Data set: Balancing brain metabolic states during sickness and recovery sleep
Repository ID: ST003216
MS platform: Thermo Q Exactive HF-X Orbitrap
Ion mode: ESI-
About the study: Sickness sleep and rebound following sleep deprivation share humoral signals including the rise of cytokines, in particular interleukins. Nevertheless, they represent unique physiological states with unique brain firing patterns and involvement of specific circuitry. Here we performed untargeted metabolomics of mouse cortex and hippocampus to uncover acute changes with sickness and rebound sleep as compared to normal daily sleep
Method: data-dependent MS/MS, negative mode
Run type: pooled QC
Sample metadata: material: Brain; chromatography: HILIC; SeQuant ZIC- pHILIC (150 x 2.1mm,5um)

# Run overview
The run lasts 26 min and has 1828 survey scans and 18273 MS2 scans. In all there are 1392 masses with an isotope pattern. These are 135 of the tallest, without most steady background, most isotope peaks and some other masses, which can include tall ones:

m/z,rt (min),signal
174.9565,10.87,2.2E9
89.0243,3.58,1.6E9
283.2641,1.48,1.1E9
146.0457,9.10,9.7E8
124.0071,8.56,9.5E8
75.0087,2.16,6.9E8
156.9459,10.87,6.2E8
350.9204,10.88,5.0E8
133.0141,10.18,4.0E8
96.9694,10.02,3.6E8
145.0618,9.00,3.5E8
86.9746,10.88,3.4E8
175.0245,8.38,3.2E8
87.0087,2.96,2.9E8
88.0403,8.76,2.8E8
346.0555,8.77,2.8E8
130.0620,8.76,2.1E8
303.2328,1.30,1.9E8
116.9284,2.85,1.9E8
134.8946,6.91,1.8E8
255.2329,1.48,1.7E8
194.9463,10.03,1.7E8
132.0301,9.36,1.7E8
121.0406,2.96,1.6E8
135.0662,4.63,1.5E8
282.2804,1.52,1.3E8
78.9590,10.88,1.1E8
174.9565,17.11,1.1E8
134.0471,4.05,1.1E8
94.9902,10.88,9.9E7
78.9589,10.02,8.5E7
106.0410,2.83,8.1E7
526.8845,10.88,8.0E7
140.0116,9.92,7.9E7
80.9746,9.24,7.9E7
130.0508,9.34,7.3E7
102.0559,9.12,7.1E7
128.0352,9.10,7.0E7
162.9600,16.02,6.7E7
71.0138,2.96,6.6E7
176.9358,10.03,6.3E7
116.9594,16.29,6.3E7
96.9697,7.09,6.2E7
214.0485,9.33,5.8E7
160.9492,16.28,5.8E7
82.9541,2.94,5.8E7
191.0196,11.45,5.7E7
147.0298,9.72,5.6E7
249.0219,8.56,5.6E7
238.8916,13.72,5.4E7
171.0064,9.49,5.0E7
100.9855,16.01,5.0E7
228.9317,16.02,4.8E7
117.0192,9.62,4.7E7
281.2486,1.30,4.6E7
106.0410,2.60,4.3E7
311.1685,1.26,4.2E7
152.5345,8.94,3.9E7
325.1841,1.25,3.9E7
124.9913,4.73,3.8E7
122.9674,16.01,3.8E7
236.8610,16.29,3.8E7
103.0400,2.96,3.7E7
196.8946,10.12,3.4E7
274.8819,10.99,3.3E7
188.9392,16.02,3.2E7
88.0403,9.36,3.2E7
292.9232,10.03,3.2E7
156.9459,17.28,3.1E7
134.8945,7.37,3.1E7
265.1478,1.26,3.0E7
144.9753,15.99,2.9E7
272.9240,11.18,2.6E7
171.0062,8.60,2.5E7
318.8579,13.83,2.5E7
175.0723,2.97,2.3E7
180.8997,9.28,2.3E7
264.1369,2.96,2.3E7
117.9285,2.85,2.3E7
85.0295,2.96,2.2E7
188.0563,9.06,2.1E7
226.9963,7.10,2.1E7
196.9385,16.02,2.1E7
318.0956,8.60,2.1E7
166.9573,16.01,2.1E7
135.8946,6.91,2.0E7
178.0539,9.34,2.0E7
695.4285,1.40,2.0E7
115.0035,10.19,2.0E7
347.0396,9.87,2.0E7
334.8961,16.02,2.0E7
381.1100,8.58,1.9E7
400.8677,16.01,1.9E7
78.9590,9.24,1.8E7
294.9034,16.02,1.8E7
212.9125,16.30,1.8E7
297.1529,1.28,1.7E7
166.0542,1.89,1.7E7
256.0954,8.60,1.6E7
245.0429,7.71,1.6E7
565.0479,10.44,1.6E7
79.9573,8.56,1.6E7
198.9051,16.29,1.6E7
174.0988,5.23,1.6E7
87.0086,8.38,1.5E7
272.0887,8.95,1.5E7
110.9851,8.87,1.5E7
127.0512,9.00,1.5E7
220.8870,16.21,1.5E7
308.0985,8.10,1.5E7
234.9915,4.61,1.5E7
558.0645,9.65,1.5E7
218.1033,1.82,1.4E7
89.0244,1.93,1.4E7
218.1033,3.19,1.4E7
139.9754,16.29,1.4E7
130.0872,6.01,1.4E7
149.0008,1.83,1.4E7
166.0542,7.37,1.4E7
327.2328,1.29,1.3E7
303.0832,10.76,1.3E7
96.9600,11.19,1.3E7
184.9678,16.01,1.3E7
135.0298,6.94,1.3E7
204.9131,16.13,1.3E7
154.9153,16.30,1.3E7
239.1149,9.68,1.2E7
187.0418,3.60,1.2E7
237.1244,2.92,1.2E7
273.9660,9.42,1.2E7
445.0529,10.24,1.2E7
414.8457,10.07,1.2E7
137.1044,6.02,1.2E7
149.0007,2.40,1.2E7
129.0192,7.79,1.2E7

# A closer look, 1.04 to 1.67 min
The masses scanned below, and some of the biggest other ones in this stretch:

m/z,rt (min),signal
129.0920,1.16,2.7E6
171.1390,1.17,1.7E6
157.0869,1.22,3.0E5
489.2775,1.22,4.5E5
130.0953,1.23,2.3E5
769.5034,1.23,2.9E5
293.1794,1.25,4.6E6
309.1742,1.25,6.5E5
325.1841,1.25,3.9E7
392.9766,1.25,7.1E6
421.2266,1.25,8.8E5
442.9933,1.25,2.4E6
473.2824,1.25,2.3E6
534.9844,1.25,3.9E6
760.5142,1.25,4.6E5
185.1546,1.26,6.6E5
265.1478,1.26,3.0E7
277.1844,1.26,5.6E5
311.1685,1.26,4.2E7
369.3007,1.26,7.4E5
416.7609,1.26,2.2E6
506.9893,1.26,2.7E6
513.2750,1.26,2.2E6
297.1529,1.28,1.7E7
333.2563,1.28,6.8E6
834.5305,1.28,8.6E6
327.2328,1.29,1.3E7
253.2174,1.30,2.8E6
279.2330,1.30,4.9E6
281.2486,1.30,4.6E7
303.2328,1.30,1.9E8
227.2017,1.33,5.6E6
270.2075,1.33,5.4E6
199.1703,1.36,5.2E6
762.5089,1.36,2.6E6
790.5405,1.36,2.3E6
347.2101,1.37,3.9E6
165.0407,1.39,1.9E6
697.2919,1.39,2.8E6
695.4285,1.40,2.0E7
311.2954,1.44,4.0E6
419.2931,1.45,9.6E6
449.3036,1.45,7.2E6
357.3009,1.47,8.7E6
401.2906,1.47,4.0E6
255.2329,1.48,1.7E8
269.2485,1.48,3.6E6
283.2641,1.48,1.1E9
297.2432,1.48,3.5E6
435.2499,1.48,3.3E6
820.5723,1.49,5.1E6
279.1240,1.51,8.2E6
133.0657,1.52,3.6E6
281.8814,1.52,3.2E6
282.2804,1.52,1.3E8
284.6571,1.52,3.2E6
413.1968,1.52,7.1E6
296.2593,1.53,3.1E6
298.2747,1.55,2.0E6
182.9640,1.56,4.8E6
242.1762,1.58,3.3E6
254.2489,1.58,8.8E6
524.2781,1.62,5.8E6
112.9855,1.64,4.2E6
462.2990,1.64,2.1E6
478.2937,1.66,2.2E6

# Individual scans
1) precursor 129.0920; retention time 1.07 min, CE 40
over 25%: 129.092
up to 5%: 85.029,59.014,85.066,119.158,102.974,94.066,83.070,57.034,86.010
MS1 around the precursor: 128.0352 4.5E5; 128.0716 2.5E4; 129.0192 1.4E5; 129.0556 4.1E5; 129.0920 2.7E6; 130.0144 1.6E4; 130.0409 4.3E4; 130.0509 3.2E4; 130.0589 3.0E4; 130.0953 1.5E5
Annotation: Ion C7H13O2-, likely [M-H]- of C7H14O2; structure open.
Candidates for C7H14O2 [M-H]-, with the chance of each:
- pentyl acetate, CCCCCOC(C)=O (0.10)
- Isoamyl acetate, CC(=O)OCCC(C)C (0.03)
- something else (0.87)
Assigned peaks:
- 129.092 C7H13O2- (precursor)
- 85.066 C5H9O-
- 85.029 C4H5O2-
- 59.014 C2H3O2-
- 57.034 C3H5O-

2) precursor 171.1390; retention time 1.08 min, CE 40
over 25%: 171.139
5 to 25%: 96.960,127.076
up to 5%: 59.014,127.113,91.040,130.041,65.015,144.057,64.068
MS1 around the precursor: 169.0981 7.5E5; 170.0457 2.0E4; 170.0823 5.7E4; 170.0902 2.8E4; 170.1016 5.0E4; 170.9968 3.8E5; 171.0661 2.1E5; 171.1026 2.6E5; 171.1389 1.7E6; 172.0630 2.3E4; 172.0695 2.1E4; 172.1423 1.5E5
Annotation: Ion C10H19O2-, likely [M-H]- of C10H20O2; structure open.

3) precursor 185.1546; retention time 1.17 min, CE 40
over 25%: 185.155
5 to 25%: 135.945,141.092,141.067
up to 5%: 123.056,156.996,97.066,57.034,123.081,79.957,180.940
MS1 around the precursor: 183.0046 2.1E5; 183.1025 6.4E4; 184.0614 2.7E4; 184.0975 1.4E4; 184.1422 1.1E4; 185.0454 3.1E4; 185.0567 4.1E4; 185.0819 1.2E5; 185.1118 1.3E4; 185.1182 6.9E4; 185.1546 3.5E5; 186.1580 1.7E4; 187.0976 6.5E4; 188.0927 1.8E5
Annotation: Ion C11H21O2-, likely [M-H]- of C11H22O2; structure open.

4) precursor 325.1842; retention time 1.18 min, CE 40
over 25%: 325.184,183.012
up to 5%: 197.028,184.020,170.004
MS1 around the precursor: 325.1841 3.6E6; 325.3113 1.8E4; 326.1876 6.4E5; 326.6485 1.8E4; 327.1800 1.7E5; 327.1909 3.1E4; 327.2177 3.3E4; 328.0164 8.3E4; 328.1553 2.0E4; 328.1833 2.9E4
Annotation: [M-H]- of C18H30O3S; a weak lead is 4-dodecan-6-ylbenzenesulfonic acid, CCCCCCC(CCCCC)c1ccc(S(=O)(=O)O)cc1 or something close to it. Likely class: Benzene and substituted derivatives.
Assigned peaks:
- 325.184 C18H29O3S- (precursor)
- 197.028 C9H9O3S-
- 183.012 C8H7O3S-

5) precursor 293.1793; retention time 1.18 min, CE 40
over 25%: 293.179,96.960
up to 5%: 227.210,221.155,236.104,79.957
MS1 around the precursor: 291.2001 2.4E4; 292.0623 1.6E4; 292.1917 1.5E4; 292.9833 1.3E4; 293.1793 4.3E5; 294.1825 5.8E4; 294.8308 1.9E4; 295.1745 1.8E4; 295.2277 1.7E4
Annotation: [M-H]- of C14H30O4S; a weak lead is Myristyl sulfate, CCCCCCCCCCCCCCOS(=O)(=O)O or something close to it. Likely class: Organic sulfuric acids and derivatives.
Assigned peaks:
- 293.179 C14H29O4S- (precursor)
- 96.960 HO4S-

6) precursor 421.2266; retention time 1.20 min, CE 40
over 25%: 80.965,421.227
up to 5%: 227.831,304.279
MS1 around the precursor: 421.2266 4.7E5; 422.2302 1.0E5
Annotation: [M-H]- of C20H38O7S; best candidate, uncertain: Docusate, CCCCC(CC)COC(=O)CC(C(=O)OCC(CC)CCCC)S(=O)(=O)O. Likely class: Fatty Acyls.
Candidates for C20H38O7S [M-H]-, with the chance of each:
- Docusate, CCCCC(CC)COC(=O)CC(C(=O)OCC(CC)CCCC)S(=O)(=O)O (0.61)
- 1,4-dioctoxy-1,4-dioxobutane-2-sulfonic acid, CCCCCCCCOC(=O)CC(C(=O)OCCCCCCCC)S(=O)(=O)O (0.10)
- something else (0.29)
Assigned peaks:
- 421.227 C20H37O7S- (precursor)
- 80.965 HO3S-

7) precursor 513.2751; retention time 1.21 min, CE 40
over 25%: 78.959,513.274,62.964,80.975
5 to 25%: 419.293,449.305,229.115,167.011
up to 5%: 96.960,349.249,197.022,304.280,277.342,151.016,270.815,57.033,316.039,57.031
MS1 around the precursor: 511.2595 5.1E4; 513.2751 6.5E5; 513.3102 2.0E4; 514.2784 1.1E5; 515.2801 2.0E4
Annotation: Best formula C23H48O8P2 as [M-H]-; not identified further.
Assigned peaks:
- 513.274 C23H47O8P2- (precursor)
- 419.293 C22H44O5P-
- 167.011 C4H8O5P-
- 80.975 H2O3P-
- 78.959 O3P-

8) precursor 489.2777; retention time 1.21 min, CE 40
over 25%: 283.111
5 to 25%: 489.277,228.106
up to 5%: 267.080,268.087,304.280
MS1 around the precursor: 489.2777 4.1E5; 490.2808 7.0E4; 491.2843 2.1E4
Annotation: Ion C28H42O5P-, likely [M-H]- of C28H43O5P; structure open.
Assigned peaks:
- 489.277 C28H42O5P- (precursor)
- 283.111 C14H20O4P-

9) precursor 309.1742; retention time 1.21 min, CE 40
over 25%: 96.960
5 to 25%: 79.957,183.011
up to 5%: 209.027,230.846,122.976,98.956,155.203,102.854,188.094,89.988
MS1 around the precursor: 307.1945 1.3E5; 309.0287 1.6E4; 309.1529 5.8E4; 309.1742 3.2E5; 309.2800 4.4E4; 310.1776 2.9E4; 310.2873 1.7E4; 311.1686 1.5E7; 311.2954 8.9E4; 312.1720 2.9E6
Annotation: Tentative formulas, best first: C14H29O5S-, score 0.42.

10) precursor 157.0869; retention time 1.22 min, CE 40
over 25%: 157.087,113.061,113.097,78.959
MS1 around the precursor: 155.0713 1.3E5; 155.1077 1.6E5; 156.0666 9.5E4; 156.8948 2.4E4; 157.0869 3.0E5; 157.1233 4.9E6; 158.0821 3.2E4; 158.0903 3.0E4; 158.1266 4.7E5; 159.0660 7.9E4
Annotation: Ion C8H13O3-, likely [M-H]- of C8H14O3; structure open. The spectrum may be mixed.
Assigned peaks:
- 157.087 C8H13O3- (precursor)
- 113.097 C7H13O-
- 113.061 C6H9O2-

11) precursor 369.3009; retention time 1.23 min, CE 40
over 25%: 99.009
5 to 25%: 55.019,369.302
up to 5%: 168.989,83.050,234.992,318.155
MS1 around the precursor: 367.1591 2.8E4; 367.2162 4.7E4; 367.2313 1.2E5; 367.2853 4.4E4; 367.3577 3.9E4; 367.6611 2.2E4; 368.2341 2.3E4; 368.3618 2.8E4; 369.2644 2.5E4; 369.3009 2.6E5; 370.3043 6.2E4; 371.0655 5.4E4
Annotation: Ion C22H41O4-, likely [M-H]- of C22H42O4; structure open. Likely class: Fatty Acyls.
Candidates for C22H42O4 [M-H]-, with the chance of each:
- 4-octadecoxy-4-oxobutanoic acid, CCCCCCCCCCCCCCCCCCOC(=O)CCC(=O)O (0.16)
- 4-(16-methylheptadecoxy)-4-oxobutanoic acid, CC(C)CCCCCCCCCCCCCCCOC(=O)CCC(=O)O (0.07)
- something else (0.77)
Assigned peaks:
- 369.302 C22H41O4- (precursor)
- 99.009 C4H3O3-
- 55.019 C3H3O-

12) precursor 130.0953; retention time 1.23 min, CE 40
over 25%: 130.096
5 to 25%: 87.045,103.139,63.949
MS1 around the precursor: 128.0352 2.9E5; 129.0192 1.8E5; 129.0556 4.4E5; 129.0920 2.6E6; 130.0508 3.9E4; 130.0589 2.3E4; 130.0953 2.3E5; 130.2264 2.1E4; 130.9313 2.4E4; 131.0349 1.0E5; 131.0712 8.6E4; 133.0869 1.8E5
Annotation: Composition C7H13O2-; not identified further. The selected precursor is its M+1 isotope peak.

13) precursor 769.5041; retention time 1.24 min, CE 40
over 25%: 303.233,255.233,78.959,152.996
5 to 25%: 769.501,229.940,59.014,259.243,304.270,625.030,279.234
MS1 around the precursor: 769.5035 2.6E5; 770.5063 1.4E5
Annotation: Fragments are those of a phosphatidylglycerol (or its isomer BMP). Mass fits PG 16:0_20:4, C42H75O10P, as [M-H]-.
Assigned peaks:
- 769.501 C42H74O10P- (precursor)
- 303.233 C20H31O2-
- 279.234 C18H31O2-
- 259.243 C19H31-
- 255.233 C16H31O2-
- 152.996 C3H6O5P-
- 78.959 O3P-
- 59.014 C2H3O2-

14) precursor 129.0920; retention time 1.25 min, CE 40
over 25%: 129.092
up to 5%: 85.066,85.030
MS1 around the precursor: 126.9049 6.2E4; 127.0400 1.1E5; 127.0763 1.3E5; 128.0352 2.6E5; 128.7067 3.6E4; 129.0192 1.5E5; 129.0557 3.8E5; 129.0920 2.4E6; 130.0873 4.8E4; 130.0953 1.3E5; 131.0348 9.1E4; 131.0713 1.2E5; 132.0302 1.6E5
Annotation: Ion C7H13O2-, likely [M-H]- of C7H14O2; structure open. Likely class: Fatty Acyls. A better scan would help confirm this.
Candidates for C7H14O2 [M-H]-, with the chance of each:
- 2,2-Dimethylpentanoic acid, CCCC(C)(C)C(=O)O (0.14)
- 2-Ethyl-2-methylbutanoic acid, CCC(C)(CC)C(=O)O (0.09)
- alpha-ethyl valeric acid, CCCC(CC)C(=O)O (0.07)
- 2-methylhexanoic acid, CCCCC(C)C(=O)O (0.07)
- 3,4-dimethyl valeric acid, CC(C)C(C)CC(=O)O (0.06)
- something else (0.57)
Assigned peaks:
- 129.092 C7H13O2- (precursor)
- 85.066 C5H9O-
- 85.030 C4H5O2-

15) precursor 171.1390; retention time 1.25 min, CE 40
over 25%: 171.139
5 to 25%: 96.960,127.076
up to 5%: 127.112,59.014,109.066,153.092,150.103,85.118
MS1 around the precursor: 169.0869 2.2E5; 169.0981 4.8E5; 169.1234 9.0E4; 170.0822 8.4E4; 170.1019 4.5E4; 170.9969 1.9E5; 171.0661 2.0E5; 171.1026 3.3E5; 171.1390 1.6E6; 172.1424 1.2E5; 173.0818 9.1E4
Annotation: Ion C10H19O2-, likely [M-H]- of C10H20O2; structure open.
Assigned peaks:
- 171.139 C10H19O2- (precursor)
- 127.112 C8H15O-
- 127.076 C7H11O2-
- 109.066 C7H9O-
- 59.014 C2H3O2-

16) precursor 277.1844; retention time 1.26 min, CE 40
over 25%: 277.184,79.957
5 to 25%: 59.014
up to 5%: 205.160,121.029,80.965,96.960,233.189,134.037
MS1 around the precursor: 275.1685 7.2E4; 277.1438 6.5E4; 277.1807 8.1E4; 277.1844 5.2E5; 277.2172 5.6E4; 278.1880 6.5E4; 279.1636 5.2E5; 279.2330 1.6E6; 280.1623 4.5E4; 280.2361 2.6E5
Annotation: Ion C14H29O3S-, likely [M-H]- of C14H30O3S; structure open. Likely class: Organic sulfonic acids and derivatives.
Candidates for C14H30O3S [M-H]-, with the chance of each:
- tetradecane-1-sulfonic acid, CCCCCCCCCCCCCCS(=O)(=O)O (0.46)
- tetradecane-6-sulfonic acid, CCCCCCCCC(CCCCC)S(=O)(=O)O (0.03)
- tetradecane-5-sulfonic acid, CCCCCCCCCC(CCCC)S(=O)(=O)O (0.03)
- something else (0.48)
Assigned peaks:
- 277.184 C14H29O3S- (precursor)
- 205.160 C14H21O-
- 80.965 HO3S-
- 59.014 C2H3O2-

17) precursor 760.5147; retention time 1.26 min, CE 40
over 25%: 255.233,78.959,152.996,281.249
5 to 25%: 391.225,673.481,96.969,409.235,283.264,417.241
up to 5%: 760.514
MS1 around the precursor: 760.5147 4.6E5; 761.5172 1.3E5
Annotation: Lipid: PS 16:0_18:1 (C40H76NO10P, [M-H]-).
Assigned peaks:
- 760.514 C40H75NO10P- (precursor)
- 673.481 C37H70O8P-
- 417.241 C21H38O6P-
- 409.235 C19H38O7P-
- 391.225 C19H36O6P-
- 283.264 C18H35O2-
- 281.249 C18H33O2-
- 255.233 C16H31O2-
- 152.996 C3H6O5P-
- 96.969 H2O4P-
- 78.959 O3P-

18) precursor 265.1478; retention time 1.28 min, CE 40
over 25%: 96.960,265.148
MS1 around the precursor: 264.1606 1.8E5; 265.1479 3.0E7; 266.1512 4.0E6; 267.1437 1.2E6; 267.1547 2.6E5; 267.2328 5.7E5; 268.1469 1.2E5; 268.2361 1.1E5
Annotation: Ion C12H25O4S-, likely [M-H]- of C12H26O4S; structure open. Likely class: Organic sulfuric acids and derivatives.
Assigned peaks:
- 265.148 C12H25O4S- (precursor)
- 96.960 HO4S-

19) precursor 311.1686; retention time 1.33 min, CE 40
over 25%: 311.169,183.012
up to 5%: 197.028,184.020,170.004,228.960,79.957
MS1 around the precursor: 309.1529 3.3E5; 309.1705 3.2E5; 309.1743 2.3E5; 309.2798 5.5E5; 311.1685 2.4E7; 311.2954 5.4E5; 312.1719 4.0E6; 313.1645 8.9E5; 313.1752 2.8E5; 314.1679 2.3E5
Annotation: Ion C17H27O3S-, likely [M-H]- of C17H28O3S; structure open. Likely class: Benzene and substituted derivatives.
Candidates for C17H28O3S [M-H]-, with the chance of each:
- 4-undecan-3-ylbenzenesulfonic acid, CCCCCCCCC(CC)c1ccc(S(=O)(=O)O)cc1 (0.13)
- 4-undecan-6-ylbenzenesulfonic acid, CCCCCC(CCCCC)c1ccc(S(=O)(=O)O)cc1 (0.11)
- C11-LAS, CCCCCCC(CCCC)c1ccc(S(=O)(=O)O)cc1 (0.07)
- 4-undecan-2-ylbenzenesulfonic acid, CCCCCCCCCC(C)c1ccc(S(=O)(=O)O)cc1 (0.07)
- something else (0.62)
Assigned peaks:
- 311.169 C17H27O3S- (precursor)
- 197.028 C9H9O3S-
- 183.012 C8H7O3S-

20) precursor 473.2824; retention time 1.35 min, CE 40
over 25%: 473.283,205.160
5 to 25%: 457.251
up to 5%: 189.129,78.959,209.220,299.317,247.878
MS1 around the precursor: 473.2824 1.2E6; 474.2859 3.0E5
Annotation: Ion C28H42O4P-, likely [M-H]- of C28H43O4P; structure open.
Candidates for C28H43O4P [M-H]-, with the chance of each:
- bis(2,4-ditert-butylphenyl) hydrogen phosphate, CC(C)(C)c1ccc(OP(=O)(O)Oc2ccc(C(C)(C)C)cc2C(C)(C)C)c(C(C)(C)C)c1 (0.44)
- bis(3,5-ditert-butyl-4-hydroxyphenyl)phosphinic acid, CC(C)(C)c1cc(P(=O)(O)c2cc(C(C)(C)C)c(O)c(C(C)(C)C)c2)cc(C(C)(C)C)c1O (0.11)
- bis(3,5-ditert-butylphenyl) hydrogen phosphate, CC(C)(C)c1cc(OP(=O)(O)Oc2cc(C(C)(C)C)cc(C(C)(C)C)c2)cc(C(C)(C)C)c1 (0.04)
- something else (0.41)
Assigned peaks:
- 473.283 C28H42O4P- (precursor)
- 457.251 C27H38O4P-
- 205.160 C14H21O-
- 189.129 C13H17O-
- 78.959 O3P-

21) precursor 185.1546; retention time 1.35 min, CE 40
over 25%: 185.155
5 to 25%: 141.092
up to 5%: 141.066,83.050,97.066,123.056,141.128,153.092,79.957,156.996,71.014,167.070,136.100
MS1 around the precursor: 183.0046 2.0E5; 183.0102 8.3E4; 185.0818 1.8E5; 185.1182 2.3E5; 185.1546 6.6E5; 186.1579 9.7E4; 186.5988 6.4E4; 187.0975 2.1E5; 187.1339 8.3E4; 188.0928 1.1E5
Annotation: Ion C11H21O2-, likely [M-H]- of C11H22O2; structure open.
Assigned peaks:
- 185.155 C11H21O2- (precursor)
- 141.128 C9H17O-
- 141.092 C8H13O2-
- 97.066 C6H9O-
- 83.050 C5H7O-
- 71.014 C3H3O2-

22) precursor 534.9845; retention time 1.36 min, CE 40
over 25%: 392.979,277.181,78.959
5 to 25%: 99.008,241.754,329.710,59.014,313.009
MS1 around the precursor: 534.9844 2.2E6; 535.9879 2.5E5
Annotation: No confident match or formula.

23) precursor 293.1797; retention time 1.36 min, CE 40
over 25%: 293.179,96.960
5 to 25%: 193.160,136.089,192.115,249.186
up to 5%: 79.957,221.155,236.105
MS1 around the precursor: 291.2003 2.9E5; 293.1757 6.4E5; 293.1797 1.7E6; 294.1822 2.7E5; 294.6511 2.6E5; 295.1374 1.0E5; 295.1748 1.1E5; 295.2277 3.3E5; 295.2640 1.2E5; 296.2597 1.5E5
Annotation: [M-H]- of C14H30O4S; a weak lead is Myristyl sulfate, CCCCCCCCCCCCCCOS(=O)(=O)O or something close to it. Likely class: Organic sulfuric acids and derivatives.
Assigned peaks:
- 293.179 C14H29O4S- (precursor)
- 193.160 C13H21O-
- 96.960 HO4S-

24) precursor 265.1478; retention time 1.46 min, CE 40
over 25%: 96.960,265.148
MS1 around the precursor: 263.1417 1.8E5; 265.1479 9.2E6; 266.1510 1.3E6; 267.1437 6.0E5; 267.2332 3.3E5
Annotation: Ion C12H25O4S-, likely [M-H]- of C12H26O4S; structure open. Likely class: Organic sulfuric acids and derivatives.
Assigned peaks:
- 265.148 C12H25O4S- (precursor)
- 96.960 HO4S-

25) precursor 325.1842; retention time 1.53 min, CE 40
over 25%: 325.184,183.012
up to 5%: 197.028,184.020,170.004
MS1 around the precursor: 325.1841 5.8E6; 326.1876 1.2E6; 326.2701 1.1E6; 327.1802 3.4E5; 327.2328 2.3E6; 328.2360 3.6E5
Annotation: [M-H]- of C18H30O3S; a weak lead is 4-dodecan-6-ylbenzenesulfonic acid, CCCCCCC(CCCCC)c1ccc(S(=O)(=O)O)cc1 or something close to it. Likely class: Benzene and substituted derivatives.
Assigned peaks:
- 325.184 C18H29O3S- (precursor)
- 197.028 C9H9O3S-
- 183.012 C8H7O3S-

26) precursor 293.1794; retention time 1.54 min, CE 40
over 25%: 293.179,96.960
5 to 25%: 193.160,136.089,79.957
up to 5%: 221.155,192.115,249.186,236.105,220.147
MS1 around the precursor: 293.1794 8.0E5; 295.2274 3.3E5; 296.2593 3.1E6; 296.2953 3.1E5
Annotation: [M-H]- of C14H30O4S; a weak lead is Myristyl sulfate, CCCCCCCCCCCCCCOS(=O)(=O)O or something close to it. Likely class: Organic sulfuric acids and derivatives.
Assigned peaks:
- 293.179 C14H29O4S- (precursor)
- 221.155 C14H21O2-
- 193.160 C13H21O-
- 96.960 HO4S-

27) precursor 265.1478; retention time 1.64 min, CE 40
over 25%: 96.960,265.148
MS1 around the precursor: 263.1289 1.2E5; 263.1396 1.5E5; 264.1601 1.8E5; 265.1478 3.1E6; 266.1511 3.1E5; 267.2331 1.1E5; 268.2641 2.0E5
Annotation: [M-H]- of C12H26O4S: Dodecyl sulfate, CCCCCCCCCCCCOS(=O)(=O)O, or an isomer much like it. Likely class: Organic sulfuric acids and derivatives.
Assigned peaks:
- 265.148 C12H25O4S- (precursor)
- 96.960 HO4S-

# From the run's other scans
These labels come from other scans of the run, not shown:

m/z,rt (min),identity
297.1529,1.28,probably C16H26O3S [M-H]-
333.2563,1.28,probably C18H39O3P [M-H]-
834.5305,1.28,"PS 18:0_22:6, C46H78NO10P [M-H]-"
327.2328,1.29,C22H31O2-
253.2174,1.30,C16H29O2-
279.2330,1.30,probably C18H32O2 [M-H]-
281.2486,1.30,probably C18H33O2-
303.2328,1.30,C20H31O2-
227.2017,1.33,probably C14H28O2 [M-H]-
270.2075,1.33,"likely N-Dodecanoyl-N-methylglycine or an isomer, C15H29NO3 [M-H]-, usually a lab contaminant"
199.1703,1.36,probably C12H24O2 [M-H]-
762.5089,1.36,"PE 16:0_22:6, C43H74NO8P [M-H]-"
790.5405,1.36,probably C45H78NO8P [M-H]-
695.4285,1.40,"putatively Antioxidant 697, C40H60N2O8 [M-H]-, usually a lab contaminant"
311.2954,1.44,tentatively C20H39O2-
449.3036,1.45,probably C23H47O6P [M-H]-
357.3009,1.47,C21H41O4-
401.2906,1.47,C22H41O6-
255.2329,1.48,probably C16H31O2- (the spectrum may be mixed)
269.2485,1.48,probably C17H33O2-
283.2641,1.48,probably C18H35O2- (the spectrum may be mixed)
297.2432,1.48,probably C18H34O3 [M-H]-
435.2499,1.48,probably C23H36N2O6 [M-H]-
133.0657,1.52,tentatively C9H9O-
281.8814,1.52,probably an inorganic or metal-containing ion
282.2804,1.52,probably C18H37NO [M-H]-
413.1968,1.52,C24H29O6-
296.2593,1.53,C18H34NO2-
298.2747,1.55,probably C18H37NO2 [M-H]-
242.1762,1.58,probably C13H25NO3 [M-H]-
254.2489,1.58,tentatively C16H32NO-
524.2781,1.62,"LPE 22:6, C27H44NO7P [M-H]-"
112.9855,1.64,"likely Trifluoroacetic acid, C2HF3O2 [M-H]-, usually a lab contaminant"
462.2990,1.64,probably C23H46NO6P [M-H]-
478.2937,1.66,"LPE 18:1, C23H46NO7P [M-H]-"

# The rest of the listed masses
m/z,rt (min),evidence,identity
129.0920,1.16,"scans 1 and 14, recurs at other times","probably C7H14O2 [M-H]- (perhaps background, or a peak's tail)"
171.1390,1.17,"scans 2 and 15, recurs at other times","probably C10H20O2 [M-H]- (perhaps background, or a peak's tail)"
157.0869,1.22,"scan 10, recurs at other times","probably C8H14O3 [M-H]- (the spectrum may be mixed) (perhaps background, or a peak's tail)"
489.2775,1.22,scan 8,probably C28H43O5P [M-H]-
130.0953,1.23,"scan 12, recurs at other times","perhaps an isotope peak of C7H13O2- (perhaps background, or a peak's tail)"
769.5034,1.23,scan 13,"PG 16:0_20:4 or its isomer BMP, C42H75O10P [M-H]-"
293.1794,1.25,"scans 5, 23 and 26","tentatively Myristyl sulfate or an isomer, C14H30O4S [M-H]-, usually a lab contaminant"
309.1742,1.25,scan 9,unassigned
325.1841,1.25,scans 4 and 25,"tentatively 4-dodecan-6-ylbenzenesulfonic acid or an isomer, C18H30O3S [M-H]-, usually a lab contaminant"
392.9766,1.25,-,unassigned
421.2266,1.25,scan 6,"tentatively Docusate, C20H38O7S [M-H]-, usually a lab contaminant"
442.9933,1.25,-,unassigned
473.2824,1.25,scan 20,probably C28H43O4P [M-H]-
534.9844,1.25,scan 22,unassigned
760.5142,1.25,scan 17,"PS 16:0_18:1, C40H76NO10P [M-H]-"
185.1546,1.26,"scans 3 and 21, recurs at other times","probably C11H22O2 [M-H]- (perhaps background, or a peak's tail)"
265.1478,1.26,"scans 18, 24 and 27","Dodecyl sulfate or an isomer, C12H26O4S [M-H]-, usually a lab contaminant"
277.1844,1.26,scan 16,probably C14H30O3S [M-H]-
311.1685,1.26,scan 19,probably C17H28O3S [M-H]-
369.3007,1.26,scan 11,probably C22H42O4 [M-H]-
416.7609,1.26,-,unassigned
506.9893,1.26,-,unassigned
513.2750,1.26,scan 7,probably C23H48O8P2 [M-H]-
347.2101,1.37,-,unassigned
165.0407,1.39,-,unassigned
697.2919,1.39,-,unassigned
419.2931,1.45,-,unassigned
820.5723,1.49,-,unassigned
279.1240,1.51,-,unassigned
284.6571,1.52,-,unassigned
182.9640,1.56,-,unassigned